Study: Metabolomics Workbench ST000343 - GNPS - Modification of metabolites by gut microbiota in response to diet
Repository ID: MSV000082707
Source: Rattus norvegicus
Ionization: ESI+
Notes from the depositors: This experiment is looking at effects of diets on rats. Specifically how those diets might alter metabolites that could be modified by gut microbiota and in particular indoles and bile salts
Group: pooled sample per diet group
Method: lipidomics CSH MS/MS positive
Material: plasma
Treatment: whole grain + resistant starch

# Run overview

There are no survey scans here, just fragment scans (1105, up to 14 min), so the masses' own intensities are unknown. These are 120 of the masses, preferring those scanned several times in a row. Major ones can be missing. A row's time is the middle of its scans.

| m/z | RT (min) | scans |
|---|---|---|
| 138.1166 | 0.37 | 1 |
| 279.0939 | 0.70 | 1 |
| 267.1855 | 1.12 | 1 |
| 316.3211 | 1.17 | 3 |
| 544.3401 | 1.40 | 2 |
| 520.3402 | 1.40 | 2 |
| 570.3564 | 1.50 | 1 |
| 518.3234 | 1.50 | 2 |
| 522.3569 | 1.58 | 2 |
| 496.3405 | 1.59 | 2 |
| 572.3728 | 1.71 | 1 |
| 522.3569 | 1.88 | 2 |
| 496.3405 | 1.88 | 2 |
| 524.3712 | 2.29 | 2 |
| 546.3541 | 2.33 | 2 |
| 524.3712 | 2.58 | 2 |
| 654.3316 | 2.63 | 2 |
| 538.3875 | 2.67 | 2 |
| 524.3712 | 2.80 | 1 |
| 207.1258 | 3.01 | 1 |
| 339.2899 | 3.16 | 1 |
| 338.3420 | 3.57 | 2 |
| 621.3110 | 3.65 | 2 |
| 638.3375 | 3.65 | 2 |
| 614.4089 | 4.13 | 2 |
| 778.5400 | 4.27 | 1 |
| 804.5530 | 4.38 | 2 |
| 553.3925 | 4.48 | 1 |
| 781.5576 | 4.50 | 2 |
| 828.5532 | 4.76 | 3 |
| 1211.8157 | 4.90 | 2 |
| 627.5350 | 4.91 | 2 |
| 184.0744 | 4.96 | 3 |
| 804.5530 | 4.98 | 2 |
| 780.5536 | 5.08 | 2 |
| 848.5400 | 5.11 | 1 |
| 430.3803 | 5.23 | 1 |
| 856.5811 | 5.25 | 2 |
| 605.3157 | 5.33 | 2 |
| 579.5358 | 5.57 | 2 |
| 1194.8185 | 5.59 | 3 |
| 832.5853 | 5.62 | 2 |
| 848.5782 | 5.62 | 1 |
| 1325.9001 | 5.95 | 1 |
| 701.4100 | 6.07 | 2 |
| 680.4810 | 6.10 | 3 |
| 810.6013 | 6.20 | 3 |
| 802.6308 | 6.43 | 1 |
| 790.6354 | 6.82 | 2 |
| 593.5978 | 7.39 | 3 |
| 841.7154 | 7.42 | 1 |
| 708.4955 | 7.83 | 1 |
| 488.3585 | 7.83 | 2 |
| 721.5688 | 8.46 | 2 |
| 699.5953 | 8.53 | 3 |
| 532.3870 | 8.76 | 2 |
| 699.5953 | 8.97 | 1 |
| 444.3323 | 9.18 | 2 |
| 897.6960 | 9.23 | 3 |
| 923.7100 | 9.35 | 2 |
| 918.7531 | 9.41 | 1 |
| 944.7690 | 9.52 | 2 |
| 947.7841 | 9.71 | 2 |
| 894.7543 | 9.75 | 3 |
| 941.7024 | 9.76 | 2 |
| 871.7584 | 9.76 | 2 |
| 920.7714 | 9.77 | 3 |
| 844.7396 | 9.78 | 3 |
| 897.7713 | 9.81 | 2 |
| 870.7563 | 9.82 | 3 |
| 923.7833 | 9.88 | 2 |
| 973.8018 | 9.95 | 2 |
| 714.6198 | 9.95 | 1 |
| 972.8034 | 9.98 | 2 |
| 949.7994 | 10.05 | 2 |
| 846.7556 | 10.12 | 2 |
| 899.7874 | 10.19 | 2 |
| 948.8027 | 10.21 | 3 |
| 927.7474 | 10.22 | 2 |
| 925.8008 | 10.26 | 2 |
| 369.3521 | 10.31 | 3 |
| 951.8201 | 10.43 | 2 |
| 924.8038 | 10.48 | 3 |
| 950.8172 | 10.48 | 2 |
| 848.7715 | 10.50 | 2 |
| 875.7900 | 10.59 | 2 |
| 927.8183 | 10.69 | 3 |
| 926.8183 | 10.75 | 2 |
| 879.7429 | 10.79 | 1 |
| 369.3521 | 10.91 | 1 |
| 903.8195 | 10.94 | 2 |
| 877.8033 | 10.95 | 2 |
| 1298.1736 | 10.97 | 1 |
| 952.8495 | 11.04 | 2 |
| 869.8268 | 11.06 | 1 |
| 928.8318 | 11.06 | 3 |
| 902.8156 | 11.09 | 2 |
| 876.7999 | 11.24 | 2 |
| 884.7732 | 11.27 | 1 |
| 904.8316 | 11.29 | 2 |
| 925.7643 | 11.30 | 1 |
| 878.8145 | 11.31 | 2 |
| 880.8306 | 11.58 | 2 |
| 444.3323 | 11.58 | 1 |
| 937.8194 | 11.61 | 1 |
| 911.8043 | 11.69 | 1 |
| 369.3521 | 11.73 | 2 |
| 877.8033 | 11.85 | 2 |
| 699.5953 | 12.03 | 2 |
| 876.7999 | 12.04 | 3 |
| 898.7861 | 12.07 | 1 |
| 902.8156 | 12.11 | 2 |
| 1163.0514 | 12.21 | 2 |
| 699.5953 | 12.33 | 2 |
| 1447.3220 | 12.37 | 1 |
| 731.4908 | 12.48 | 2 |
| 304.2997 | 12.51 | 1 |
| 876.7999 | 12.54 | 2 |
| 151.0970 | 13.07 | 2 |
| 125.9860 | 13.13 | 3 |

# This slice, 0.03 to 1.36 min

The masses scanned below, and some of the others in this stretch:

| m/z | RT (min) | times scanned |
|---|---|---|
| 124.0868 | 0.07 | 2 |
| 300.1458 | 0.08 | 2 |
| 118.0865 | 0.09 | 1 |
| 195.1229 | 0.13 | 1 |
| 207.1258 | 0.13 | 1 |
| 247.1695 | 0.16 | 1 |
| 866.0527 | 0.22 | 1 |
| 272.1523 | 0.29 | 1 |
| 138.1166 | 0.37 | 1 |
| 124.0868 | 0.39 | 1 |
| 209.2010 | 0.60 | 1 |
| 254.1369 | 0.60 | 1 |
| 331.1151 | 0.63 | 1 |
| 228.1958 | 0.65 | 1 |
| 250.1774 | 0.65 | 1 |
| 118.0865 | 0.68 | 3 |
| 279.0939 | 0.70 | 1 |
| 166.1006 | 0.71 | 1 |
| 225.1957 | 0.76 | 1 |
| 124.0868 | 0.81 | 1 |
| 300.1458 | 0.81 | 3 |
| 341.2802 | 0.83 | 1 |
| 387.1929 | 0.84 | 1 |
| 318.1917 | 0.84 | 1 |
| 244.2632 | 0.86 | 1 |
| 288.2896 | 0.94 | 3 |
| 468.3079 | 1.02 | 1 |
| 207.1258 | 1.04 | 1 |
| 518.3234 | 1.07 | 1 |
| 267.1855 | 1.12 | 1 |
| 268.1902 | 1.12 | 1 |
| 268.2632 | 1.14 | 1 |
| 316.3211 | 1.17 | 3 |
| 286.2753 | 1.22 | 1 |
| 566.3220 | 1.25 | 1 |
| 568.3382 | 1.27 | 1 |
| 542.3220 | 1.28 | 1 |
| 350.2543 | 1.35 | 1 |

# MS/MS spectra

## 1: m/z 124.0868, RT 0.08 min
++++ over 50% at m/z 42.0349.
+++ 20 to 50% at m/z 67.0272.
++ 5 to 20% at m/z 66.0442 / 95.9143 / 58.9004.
Best ion formula, uncertain: C6H10N3+.

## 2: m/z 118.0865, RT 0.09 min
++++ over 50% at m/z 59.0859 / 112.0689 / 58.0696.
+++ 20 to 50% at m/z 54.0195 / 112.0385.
The ion is C5H12NO2+. Much of the strong signal is not assigned to this ion.

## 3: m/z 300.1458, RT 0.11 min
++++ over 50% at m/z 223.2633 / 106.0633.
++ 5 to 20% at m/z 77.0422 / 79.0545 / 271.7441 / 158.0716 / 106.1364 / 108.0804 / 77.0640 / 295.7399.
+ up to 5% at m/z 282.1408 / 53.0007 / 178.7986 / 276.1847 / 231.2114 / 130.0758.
No formula scored well. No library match.

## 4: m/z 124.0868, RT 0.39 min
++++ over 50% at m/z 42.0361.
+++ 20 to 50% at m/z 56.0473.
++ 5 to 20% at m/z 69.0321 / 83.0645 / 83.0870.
The ion is C6H10N3+. Much of the strong signal is not assigned to this ion.

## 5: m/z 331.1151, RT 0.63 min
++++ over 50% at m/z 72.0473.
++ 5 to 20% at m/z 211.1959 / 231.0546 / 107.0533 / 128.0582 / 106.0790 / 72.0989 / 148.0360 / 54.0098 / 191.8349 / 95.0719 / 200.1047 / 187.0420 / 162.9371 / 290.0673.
Best ion formula, uncertain: C16H20NaO6+. Another ion of the same compound would help confirm this. Much of the strong signal is not assigned to this ion.

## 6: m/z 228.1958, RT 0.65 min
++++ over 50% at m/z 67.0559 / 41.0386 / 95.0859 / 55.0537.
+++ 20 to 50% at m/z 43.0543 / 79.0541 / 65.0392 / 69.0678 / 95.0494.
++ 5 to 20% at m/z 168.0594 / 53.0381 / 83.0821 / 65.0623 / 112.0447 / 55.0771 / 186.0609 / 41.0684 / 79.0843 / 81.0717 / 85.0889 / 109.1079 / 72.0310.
The ion is C13H26NO2+. Estimated probability 0.99.
Peak assignments:
41.0386 C3H5+ loss of C10H21NO2
43.0543 C3H7+ loss of C10H19NO2
53.0381 C4H5+ loss of C9H21NO2
55.0537 C4H7+ loss of C9H19NO2
65.0392 C5H5+
79.0541 C6H7+
95.0494 C6H7O+
95.0859 C7H11+ loss of C6H15NO2

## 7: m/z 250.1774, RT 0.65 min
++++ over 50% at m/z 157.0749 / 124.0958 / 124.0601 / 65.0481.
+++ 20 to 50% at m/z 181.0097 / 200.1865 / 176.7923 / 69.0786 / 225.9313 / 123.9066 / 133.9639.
The ion is C13H25NNaO2+. Another ion of the same compound would help confirm this. Much of the strong signal is not assigned to this ion.

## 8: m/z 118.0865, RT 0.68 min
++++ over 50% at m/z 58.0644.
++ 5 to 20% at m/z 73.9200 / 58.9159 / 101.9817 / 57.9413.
The ion is C5H12NO2+. Estimated probability 0.99.
Peak assignments:
58.0644 C3H8N+ loss of C2H4O2

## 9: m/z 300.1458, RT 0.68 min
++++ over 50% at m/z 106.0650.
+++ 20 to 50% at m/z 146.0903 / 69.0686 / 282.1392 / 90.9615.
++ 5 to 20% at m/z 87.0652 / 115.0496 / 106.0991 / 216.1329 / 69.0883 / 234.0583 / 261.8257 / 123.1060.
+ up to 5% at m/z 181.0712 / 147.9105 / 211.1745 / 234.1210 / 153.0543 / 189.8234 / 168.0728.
No formula scored well. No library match.

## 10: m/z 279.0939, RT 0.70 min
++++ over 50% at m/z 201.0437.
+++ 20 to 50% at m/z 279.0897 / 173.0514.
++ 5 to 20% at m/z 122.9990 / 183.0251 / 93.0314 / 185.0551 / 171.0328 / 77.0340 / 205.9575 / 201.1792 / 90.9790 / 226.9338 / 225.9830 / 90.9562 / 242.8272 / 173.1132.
The ion is C18H16OP+. Much of the strong signal is not assigned to this ion.

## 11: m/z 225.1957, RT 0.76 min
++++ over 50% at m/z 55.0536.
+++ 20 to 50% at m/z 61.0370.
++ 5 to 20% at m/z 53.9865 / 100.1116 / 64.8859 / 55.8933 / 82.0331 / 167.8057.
[M+H]+ of C13H24N2O; best candidate, uncertain: Dicyclohexylurea, O=C(NC1CCCCC1)NC1CCCCC1. Estimated probability 0.66. Class: Organic carbonic acids and derivatives.
Peak assignments:
55.0536 C4H7+ loss of C9H18N2O
100.1116 C6H14N+ loss of C7H11NO
Chance of each structure for C13H24N2O [M+H]+:
Dicyclohexylurea, O=C(NC1CCCCC1)NC1CCCCC1 (0.66)
none of these (0.34)

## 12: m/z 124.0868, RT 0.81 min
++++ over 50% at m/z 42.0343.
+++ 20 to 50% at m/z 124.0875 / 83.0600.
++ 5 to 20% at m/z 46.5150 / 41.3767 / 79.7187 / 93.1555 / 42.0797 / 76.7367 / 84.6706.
The ion is C6H10N3+. Estimated probability 0.98.
Peak assignments:
42.0343 C2H4N+ loss of C4H6N2
83.0600 C4H7N2+ loss of C2H3N
124.0875 C6H10N3+ (precursor)

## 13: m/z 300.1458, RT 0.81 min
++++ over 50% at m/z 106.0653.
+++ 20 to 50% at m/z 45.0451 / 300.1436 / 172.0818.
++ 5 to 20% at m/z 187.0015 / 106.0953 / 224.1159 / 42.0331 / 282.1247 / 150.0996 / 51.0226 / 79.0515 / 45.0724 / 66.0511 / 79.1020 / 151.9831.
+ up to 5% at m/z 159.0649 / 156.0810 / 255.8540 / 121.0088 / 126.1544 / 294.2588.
No formula scored well. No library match.

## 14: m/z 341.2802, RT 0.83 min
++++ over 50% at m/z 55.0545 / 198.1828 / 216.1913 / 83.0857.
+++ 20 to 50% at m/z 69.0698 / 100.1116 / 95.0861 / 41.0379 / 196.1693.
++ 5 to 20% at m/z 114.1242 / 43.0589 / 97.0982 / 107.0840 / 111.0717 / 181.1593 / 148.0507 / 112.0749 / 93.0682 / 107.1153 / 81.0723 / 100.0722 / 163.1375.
[M+H]+ of C19H36N2O3; a weak lead is CUDA (internal standard), O=C(O)CCCCCCCCCCCNC(=O)NC1CCCCC1 or something close to it. This scan alone may not settle the call. Estimated probability 0.50.
Peak assignments:
41.0379 C3H5+
55.0545 C4H7+
69.0698 C5H9+
83.0857 C6H11+
95.0861 C7H11+
100.1116 C6H14N+
112.0749 C6H10NO+
148.0507 C9H8O2+•
196.1693 C12H22NO+ loss of C7H15NO2

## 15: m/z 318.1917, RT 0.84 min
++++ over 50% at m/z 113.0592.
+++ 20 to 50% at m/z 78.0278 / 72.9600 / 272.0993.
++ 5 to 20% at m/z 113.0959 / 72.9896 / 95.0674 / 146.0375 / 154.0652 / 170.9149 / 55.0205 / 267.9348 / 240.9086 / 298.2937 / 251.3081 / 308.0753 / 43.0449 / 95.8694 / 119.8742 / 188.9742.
No formula scored well. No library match.

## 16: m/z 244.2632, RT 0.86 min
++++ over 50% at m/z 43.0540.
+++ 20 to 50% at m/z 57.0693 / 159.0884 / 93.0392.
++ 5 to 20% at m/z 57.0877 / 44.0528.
Best ion formula, uncertain: C15H34NO+. This scan alone may not settle the call. Estimated probability 0.83.
Peak assignments:
43.0540 C3H7+
57.0693 C4H9+ loss of C11H25NO

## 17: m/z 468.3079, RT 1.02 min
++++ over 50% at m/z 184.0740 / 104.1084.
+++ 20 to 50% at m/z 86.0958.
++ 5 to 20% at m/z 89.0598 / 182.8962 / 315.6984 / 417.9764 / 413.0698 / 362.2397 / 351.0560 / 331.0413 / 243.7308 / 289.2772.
The ion is C22H47NO7P+. This scan alone may not settle the call.

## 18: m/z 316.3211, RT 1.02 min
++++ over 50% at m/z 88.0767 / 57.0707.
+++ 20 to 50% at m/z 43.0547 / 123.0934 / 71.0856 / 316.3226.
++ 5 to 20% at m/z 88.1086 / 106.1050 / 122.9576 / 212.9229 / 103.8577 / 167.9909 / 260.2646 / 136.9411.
Best ion formula, uncertain: C19H42NO2+.

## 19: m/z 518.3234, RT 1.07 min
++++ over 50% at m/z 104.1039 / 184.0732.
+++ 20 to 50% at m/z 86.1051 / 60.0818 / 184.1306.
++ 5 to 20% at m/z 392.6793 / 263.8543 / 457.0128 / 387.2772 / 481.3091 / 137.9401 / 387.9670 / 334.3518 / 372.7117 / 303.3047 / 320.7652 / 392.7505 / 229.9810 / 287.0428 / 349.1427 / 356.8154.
The ion is C26H49NO7P+. Much of the strong signal is not assigned to this ion.

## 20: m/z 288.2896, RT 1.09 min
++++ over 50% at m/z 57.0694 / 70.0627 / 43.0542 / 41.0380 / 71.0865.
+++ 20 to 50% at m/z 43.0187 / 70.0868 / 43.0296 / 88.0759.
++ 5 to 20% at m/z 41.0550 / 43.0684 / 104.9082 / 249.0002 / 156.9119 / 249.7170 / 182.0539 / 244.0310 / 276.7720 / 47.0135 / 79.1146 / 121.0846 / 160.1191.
The ion is C17H38NO2+.

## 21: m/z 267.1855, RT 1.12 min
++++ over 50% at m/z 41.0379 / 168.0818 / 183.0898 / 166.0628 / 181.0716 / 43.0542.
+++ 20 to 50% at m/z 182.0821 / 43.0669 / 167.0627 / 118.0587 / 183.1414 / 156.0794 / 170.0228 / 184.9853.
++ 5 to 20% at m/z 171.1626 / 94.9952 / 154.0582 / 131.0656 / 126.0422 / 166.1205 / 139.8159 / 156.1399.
Best ion formula, uncertain: C18H23N2+. Much of the strong signal is not assigned to this ion.

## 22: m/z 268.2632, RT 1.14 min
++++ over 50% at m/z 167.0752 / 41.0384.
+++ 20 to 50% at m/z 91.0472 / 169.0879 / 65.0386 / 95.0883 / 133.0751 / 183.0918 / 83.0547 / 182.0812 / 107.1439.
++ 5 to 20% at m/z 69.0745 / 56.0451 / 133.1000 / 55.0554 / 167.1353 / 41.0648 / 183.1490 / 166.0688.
Best ion formula, uncertain: C17H34NO+. Another ion of the same compound would help confirm this. Much of the strong signal is not assigned to this ion.

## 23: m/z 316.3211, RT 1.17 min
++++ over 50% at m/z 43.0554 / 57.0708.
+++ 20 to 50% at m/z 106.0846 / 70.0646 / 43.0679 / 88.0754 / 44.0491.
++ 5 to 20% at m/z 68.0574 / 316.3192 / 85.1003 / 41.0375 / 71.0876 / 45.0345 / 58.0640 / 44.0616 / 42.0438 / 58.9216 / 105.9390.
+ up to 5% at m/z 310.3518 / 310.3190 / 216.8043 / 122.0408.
Best ion formula, uncertain: C19H42NO2+. This scan alone may not settle the call.

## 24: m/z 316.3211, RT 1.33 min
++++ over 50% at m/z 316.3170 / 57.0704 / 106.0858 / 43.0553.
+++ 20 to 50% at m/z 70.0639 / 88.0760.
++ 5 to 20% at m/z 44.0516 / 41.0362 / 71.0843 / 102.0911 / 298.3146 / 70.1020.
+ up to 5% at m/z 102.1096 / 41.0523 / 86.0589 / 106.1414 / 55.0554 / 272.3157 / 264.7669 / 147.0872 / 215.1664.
No formula scored well. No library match.

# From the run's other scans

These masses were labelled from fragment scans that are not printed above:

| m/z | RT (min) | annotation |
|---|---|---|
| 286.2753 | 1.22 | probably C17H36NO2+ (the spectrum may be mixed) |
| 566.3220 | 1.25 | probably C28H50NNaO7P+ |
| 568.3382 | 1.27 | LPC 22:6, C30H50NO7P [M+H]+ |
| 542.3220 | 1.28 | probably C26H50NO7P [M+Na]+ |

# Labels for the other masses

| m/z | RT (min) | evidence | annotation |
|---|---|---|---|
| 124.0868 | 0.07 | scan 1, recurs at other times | tentatively C6H10N3+ (perhaps background, or a peak's tail) |
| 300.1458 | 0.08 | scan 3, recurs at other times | unknown (perhaps background, or a peak's tail) |
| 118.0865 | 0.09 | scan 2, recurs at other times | probably C5H12NO2+ (the spectrum may be mixed) (perhaps background, or a peak's tail) |
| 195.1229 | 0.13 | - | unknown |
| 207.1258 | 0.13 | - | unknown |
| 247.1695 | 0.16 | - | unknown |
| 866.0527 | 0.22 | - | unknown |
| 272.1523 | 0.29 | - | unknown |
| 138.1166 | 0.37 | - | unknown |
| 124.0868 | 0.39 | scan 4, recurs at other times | probably C6H10N3+ (the spectrum may be mixed) (perhaps background, or a peak's tail) |
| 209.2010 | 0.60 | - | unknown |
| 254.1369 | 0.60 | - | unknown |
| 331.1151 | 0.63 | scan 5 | tentatively C16H20NaO6+ (the spectrum may be mixed) |
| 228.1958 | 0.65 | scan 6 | C13H26NO2+ |
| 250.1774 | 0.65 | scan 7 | probably C13H25NNaO2+ (the spectrum may be mixed) |
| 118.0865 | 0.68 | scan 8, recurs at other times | C5H12NO2+ (perhaps background, or a peak's tail) |
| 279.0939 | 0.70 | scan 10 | probably C18H16OP+ (the spectrum may be mixed) |
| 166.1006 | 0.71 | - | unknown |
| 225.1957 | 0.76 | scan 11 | tentatively Dicyclohexylurea, C13H24N2O [M+H]+, usually a lab contaminant |
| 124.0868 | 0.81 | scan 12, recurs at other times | C6H10N3+ (perhaps background, or a peak's tail) |
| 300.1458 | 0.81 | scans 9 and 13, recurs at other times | unknown (perhaps background, or a peak's tail) |
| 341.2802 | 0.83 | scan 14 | tentatively CUDA (internal standard) or an isomer, C19H36N2O3 [M+H]+, often an added standard |
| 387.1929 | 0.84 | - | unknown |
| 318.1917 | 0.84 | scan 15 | unknown |
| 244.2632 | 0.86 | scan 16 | tentatively C15H34NO+ |
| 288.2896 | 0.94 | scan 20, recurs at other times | probably C17H38NO2+ (perhaps background, or a peak's tail) |
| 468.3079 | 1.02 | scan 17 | probably C22H47NO7P+ |
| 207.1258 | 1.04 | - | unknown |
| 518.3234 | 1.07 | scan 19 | probably C26H49NO7P+ (the spectrum may be mixed) |
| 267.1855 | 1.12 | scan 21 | tentatively C18H23N2+ (the spectrum may be mixed) |
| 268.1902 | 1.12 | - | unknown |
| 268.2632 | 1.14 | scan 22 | tentatively C17H34NO+ (the spectrum may be mixed) |
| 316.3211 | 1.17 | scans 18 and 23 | tentatively C19H42NO2+ |
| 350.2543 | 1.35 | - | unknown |